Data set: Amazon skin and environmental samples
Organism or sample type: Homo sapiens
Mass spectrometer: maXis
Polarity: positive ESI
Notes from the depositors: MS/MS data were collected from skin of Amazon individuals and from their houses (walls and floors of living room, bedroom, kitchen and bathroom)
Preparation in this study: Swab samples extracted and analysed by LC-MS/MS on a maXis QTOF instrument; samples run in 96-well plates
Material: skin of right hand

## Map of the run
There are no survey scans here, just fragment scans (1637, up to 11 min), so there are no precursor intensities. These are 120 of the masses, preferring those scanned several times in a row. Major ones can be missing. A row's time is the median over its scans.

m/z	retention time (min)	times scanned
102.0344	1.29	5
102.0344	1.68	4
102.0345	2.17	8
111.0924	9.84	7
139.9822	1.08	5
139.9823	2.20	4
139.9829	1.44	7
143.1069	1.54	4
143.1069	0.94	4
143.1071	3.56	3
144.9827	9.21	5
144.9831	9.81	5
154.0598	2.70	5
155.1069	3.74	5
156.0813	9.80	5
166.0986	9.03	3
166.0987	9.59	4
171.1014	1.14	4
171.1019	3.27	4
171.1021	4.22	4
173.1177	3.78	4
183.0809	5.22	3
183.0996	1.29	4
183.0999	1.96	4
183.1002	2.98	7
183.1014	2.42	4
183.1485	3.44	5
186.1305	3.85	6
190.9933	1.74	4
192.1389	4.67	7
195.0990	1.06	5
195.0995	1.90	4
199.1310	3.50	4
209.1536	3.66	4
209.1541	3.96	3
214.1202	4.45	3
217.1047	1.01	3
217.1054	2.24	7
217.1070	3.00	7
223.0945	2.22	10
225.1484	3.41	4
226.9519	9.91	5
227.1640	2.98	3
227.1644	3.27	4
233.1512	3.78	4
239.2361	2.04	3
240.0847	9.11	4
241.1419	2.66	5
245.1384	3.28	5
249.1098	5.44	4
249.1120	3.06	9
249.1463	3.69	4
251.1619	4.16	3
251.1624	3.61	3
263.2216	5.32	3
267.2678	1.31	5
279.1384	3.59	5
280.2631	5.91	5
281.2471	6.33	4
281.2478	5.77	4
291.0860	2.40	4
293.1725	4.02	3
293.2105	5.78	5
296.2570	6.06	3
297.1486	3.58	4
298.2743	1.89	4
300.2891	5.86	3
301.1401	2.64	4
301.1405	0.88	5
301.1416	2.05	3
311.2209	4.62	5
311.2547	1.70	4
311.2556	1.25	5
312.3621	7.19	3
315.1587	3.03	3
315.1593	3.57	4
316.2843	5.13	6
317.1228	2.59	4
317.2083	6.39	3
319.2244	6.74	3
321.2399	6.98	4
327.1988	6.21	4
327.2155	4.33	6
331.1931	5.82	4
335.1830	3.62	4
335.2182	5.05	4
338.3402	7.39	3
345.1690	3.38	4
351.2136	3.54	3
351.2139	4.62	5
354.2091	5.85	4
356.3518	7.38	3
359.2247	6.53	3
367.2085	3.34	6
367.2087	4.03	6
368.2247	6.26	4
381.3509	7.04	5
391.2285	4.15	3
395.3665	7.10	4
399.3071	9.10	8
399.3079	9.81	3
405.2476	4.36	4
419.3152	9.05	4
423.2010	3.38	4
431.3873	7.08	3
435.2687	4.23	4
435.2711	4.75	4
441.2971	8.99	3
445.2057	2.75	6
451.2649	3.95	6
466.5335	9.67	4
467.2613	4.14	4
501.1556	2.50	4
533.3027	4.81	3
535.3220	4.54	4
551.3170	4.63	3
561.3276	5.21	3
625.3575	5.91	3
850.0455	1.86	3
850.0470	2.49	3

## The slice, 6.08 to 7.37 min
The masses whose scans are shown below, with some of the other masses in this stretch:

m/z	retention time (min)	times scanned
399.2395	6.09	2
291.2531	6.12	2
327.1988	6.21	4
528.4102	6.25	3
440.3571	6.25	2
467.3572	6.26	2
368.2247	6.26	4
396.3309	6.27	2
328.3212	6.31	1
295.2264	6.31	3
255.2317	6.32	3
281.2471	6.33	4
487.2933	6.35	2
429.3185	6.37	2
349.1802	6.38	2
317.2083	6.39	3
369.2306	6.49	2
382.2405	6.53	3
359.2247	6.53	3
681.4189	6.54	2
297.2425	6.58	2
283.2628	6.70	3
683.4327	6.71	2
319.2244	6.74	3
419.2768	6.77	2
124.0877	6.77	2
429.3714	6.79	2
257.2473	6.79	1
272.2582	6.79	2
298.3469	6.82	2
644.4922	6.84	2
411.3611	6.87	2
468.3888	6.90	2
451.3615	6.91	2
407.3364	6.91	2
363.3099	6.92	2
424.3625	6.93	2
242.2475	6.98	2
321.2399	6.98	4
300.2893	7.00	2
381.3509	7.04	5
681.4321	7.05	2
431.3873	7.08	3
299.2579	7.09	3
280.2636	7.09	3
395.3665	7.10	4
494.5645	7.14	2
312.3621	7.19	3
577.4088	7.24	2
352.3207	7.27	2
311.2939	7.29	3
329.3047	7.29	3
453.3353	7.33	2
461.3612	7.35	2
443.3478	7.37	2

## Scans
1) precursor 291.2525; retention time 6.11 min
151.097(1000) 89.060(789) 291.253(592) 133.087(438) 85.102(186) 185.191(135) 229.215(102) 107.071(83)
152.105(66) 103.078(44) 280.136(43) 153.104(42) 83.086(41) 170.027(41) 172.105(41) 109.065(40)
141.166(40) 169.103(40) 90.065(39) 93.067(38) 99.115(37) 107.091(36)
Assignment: Ion C16H35O4+, likely [M+H]+ of C16H34O4; structure open. (p = 0.93). Likely class: Organooxygen compounds.
Assigned peaks: m/z 291.253 precursor | m/z 229.215 C14H29O2+ | m/z 185.191 C12H25O+ | m/z 151.097 C6H15O4+ | m/z 109.065 C7H9O+ | m/z 107.071 C4H11O3+ | m/z 85.102 C6H13+ | m/z 83.086 C6H11+

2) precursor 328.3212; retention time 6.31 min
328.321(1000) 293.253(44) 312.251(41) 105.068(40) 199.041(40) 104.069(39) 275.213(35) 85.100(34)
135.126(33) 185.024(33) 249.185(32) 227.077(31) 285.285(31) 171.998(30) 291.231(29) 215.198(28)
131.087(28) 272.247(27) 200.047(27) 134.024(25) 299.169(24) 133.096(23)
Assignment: Ion formula probably C20H42NO2+.

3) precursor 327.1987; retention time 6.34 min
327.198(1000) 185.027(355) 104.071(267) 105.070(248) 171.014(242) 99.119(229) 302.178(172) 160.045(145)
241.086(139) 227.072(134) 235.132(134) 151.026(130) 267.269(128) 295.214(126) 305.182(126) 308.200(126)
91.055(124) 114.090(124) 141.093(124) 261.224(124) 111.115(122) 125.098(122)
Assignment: Ion formula probably C18H31O3S+. Much of the strong signal is not assigned to this ion.

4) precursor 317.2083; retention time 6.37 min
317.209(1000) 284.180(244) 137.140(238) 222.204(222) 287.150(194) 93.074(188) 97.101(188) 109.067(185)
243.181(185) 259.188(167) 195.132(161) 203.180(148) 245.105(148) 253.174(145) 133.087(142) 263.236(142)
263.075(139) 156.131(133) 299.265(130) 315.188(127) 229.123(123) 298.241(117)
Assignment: Ion formula C18H30NaO3+; adduct and structure open. Another ion of the same compound would help confirm this. Much of the strong signal is not assigned to this ion.

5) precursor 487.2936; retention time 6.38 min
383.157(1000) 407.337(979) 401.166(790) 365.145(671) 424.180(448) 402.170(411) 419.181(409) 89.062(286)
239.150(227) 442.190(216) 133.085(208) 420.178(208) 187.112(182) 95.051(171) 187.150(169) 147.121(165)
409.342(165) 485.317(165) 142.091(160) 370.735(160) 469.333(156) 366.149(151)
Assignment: Ion formula C22H47O9S+; adduct and structure open. A better scan would help confirm this. Much of the strong signal is not assigned to this ion.

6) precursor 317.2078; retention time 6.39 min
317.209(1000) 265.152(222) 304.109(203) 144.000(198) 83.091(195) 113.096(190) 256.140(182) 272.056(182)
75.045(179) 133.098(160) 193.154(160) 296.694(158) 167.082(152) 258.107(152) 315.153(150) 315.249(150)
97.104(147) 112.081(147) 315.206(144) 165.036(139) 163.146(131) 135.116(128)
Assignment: Ion formula probably C18H30NaO3+. Another ion of the same compound would help confirm this.

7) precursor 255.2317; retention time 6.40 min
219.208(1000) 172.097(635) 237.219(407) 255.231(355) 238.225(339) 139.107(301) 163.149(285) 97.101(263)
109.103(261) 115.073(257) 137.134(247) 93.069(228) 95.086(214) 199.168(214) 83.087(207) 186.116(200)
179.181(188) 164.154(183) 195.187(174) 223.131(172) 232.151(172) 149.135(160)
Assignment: Ion formula C16H31O2+; adduct and structure open. Much of the strong signal is not assigned to this ion.

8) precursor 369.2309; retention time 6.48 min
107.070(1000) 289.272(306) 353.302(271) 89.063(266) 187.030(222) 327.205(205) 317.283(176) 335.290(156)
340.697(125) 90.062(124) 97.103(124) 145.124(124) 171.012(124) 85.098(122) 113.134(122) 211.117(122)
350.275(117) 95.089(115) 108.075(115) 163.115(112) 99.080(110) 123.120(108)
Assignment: Ion formula probably C17H37O6S+. Much of the strong signal is not assigned to this ion.

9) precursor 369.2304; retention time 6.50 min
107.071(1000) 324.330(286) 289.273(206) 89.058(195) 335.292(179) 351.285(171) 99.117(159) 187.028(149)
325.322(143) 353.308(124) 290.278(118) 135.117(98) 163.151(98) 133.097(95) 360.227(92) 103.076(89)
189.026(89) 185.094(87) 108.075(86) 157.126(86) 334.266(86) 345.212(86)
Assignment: Neutral losses: SO3 to 289.273. Fragments with one fitting formula: 135.117 C10H15+, 133.097 C5H13N2O2+, 107.071 C4H11O3+, 99.117 C7H15+. Formula: undetermined. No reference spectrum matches.

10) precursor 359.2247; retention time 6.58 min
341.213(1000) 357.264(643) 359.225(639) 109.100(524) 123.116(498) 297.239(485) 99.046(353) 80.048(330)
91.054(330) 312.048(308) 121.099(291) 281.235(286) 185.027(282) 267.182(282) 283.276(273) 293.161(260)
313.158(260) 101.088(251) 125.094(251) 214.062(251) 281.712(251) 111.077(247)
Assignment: Neutral losses: H2O to 341.213. Fragments with one fitting formula: 123.116 C9H15+, 91.054 C7H7+. Commonly read as 91.054 (benzyl or tropylium), though other structures fit. Formula: undetermined. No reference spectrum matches.

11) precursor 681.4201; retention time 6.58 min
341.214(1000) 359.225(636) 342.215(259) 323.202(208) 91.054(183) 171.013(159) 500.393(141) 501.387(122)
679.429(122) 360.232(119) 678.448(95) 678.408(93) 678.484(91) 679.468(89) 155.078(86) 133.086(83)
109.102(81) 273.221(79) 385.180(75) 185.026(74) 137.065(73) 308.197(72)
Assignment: Possibly a dimer of the ion at 341.214. Fragments with one fitting formula: 109.102 C8H13+, 91.054 C7H7+. Commonly read as 91.054 (benzyl or tropylium), though other structures fit. Formula: undetermined. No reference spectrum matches.

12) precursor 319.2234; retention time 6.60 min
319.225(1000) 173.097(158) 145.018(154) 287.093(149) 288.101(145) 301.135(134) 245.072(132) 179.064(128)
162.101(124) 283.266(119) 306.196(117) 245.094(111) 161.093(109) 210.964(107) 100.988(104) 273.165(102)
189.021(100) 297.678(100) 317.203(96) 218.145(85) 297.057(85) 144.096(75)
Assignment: Ion formula probably C18H32NaO3+. Another ion of the same compound would help confirm this. Much of the strong signal is not assigned to this ion.

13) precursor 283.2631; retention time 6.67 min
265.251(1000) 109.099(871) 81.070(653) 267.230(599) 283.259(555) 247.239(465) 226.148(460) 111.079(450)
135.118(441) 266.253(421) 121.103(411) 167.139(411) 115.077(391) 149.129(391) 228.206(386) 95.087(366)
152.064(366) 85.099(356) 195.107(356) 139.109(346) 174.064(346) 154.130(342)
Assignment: Fragments with one fitting formula: 81.070 C6H9+. Formula: undetermined. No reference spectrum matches.

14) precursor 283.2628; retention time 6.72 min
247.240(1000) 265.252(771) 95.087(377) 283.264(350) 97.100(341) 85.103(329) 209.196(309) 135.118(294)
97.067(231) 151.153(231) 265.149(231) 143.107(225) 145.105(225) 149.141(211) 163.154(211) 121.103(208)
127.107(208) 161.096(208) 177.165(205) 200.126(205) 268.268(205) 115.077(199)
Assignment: Ion formula C18H35O2+; adduct and structure open. Much of the strong signal is not assigned to this ion.

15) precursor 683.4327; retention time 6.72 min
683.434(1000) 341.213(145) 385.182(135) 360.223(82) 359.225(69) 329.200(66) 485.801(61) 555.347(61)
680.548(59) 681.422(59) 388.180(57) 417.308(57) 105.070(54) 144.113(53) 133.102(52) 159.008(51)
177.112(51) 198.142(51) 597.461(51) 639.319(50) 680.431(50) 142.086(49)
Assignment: Ion formula probably C35H64NaO11+. Another ion of the same compound would help confirm this.

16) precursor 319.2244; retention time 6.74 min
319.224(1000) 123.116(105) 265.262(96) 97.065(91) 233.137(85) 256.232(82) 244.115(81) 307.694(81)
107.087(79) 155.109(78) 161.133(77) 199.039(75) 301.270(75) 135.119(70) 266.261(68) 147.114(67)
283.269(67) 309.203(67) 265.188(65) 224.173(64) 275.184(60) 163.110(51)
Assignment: Ion formula C18H32NaO3+; adduct and structure open. Another ion of the same compound would help confirm this.

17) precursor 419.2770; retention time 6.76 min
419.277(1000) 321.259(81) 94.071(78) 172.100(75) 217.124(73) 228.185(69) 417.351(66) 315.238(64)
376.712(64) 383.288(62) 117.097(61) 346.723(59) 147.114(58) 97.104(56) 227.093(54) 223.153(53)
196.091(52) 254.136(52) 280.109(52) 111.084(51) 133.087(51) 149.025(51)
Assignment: Ion formula probably C23H40NaO5+. Another ion of the same compound would help confirm this.

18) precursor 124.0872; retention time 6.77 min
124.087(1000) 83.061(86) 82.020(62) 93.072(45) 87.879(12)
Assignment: Ion formula C6H10N3+; adduct and structure open.

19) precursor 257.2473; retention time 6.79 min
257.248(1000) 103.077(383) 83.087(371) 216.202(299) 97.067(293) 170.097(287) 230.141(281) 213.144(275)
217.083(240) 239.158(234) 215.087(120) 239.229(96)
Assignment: Ion C16H33O2+, likely [M+H]+ of C16H32O2; structure open.

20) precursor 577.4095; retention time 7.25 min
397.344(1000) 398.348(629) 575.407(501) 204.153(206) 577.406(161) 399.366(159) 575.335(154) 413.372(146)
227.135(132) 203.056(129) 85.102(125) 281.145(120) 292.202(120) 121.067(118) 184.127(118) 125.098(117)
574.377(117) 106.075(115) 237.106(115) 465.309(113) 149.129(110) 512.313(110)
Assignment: Ion formula probably C34H57O7+. A better scan would help confirm this. Much of the strong signal is not assigned to this ion.

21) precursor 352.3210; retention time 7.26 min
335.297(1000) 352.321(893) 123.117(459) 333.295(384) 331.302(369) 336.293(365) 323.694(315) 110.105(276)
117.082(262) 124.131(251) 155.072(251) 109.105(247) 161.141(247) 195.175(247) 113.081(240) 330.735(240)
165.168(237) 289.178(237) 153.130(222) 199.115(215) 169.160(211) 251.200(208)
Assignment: Ion formula probably C22H42NO2+. Much of the strong signal is not assigned to this ion.

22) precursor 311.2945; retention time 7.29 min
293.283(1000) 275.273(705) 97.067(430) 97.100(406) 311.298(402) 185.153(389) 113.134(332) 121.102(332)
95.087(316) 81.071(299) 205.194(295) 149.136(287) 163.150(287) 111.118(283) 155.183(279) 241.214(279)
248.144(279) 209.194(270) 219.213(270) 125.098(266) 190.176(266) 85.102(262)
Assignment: Ion formula C20H39O2+; adduct and structure open.

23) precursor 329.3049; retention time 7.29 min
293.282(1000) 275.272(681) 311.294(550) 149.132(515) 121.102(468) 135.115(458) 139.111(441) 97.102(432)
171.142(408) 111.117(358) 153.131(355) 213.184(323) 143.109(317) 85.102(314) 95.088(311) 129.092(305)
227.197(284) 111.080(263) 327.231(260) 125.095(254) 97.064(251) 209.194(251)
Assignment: Ion formula C20H41O3+; adduct and structure open. A better scan would help confirm this.

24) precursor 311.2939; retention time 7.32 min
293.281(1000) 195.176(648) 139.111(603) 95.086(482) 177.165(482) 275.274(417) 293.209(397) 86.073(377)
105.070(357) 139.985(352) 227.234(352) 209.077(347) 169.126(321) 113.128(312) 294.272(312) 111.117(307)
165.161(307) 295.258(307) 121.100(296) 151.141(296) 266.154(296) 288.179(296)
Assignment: Ion formula probably C20H39O2+. Much of the strong signal is not assigned to this ion.

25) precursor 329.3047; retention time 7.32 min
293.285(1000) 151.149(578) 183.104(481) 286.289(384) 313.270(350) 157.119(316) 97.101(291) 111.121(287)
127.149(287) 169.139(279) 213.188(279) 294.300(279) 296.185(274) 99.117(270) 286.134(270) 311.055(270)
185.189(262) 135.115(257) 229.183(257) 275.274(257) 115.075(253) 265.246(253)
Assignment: Ion formula probably C20H41O3+. Much of the strong signal is not assigned to this ion.

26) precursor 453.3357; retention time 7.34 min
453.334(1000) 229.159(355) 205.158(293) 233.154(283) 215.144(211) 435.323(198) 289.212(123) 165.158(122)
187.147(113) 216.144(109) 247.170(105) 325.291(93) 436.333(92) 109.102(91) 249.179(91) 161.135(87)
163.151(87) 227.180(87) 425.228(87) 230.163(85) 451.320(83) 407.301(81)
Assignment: Ion formula probably C30H45O3+.

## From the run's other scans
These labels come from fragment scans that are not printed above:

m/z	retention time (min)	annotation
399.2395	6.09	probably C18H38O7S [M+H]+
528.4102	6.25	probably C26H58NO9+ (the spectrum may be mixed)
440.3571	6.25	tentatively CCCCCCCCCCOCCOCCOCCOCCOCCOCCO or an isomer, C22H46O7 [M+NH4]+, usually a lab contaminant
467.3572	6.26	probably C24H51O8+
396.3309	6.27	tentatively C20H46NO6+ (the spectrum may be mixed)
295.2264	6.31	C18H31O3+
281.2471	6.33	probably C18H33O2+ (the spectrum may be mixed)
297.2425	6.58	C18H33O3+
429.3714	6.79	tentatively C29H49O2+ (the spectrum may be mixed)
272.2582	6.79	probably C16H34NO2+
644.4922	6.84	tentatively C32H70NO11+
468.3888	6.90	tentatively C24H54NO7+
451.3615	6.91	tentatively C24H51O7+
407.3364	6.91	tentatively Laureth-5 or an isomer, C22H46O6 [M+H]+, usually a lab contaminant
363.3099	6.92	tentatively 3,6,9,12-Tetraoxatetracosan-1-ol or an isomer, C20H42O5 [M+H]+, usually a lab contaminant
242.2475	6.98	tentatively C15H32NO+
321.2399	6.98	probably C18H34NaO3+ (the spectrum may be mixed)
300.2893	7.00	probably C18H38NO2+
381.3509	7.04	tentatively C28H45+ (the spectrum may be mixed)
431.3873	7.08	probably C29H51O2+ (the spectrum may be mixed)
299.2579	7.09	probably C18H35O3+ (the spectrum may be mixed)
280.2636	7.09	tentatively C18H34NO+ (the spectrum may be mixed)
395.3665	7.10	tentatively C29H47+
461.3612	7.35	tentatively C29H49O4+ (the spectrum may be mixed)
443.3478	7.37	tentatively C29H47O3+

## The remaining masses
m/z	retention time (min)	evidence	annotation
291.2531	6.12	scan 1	probably C16H34O4 [M+H]+
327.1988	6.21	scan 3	tentatively C18H31O3S+ (the spectrum may be mixed)
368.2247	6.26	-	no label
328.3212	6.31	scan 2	tentatively C20H42NO2+
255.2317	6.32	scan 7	probably C16H31O2+ (the spectrum may be mixed)
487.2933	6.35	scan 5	probably C22H47O9S+ (the spectrum may be mixed)
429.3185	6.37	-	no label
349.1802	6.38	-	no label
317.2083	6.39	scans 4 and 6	probably C18H30NaO3+ (the spectrum may be mixed)
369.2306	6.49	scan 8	tentatively C17H37O6S+ (the spectrum may be mixed)
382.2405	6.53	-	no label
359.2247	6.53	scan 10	no label
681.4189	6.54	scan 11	no label
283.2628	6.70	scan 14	probably C18H35O2+ (the spectrum may be mixed)
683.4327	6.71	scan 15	tentatively C35H64NaO11+
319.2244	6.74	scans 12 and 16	tentatively C18H32NaO3+ (the spectrum may be mixed)
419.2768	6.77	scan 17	tentatively C23H40NaO5+
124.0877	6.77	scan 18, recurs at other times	probably C6H10N3+ (perhaps background, or a peak's tail)
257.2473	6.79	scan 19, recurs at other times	probably C16H32O2 [M+H]+ (perhaps background, or a peak's tail)
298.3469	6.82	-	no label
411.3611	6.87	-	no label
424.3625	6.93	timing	probably [M+NH4]+ of the molecule that gives 407.3364 (tentatively Laureth-5 or an isomer), usually a lab contaminant
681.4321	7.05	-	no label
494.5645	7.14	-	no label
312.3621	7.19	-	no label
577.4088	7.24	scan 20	tentatively C34H57O7+ (the spectrum may be mixed)
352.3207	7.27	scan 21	tentatively C22H42NO2+ (the spectrum may be mixed)
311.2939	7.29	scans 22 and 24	probably C20H39O2+
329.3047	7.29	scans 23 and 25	probably C20H41O3+
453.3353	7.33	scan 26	tentatively C30H45O3+

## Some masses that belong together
- At 6.91 min, 2 masses probably come from one molecule, tentatively Laureth-5 or an isomer (C22H46O6), usually a lab contaminant: 407.3364 [M+H]+ and 424.3625 [M+NH4]+.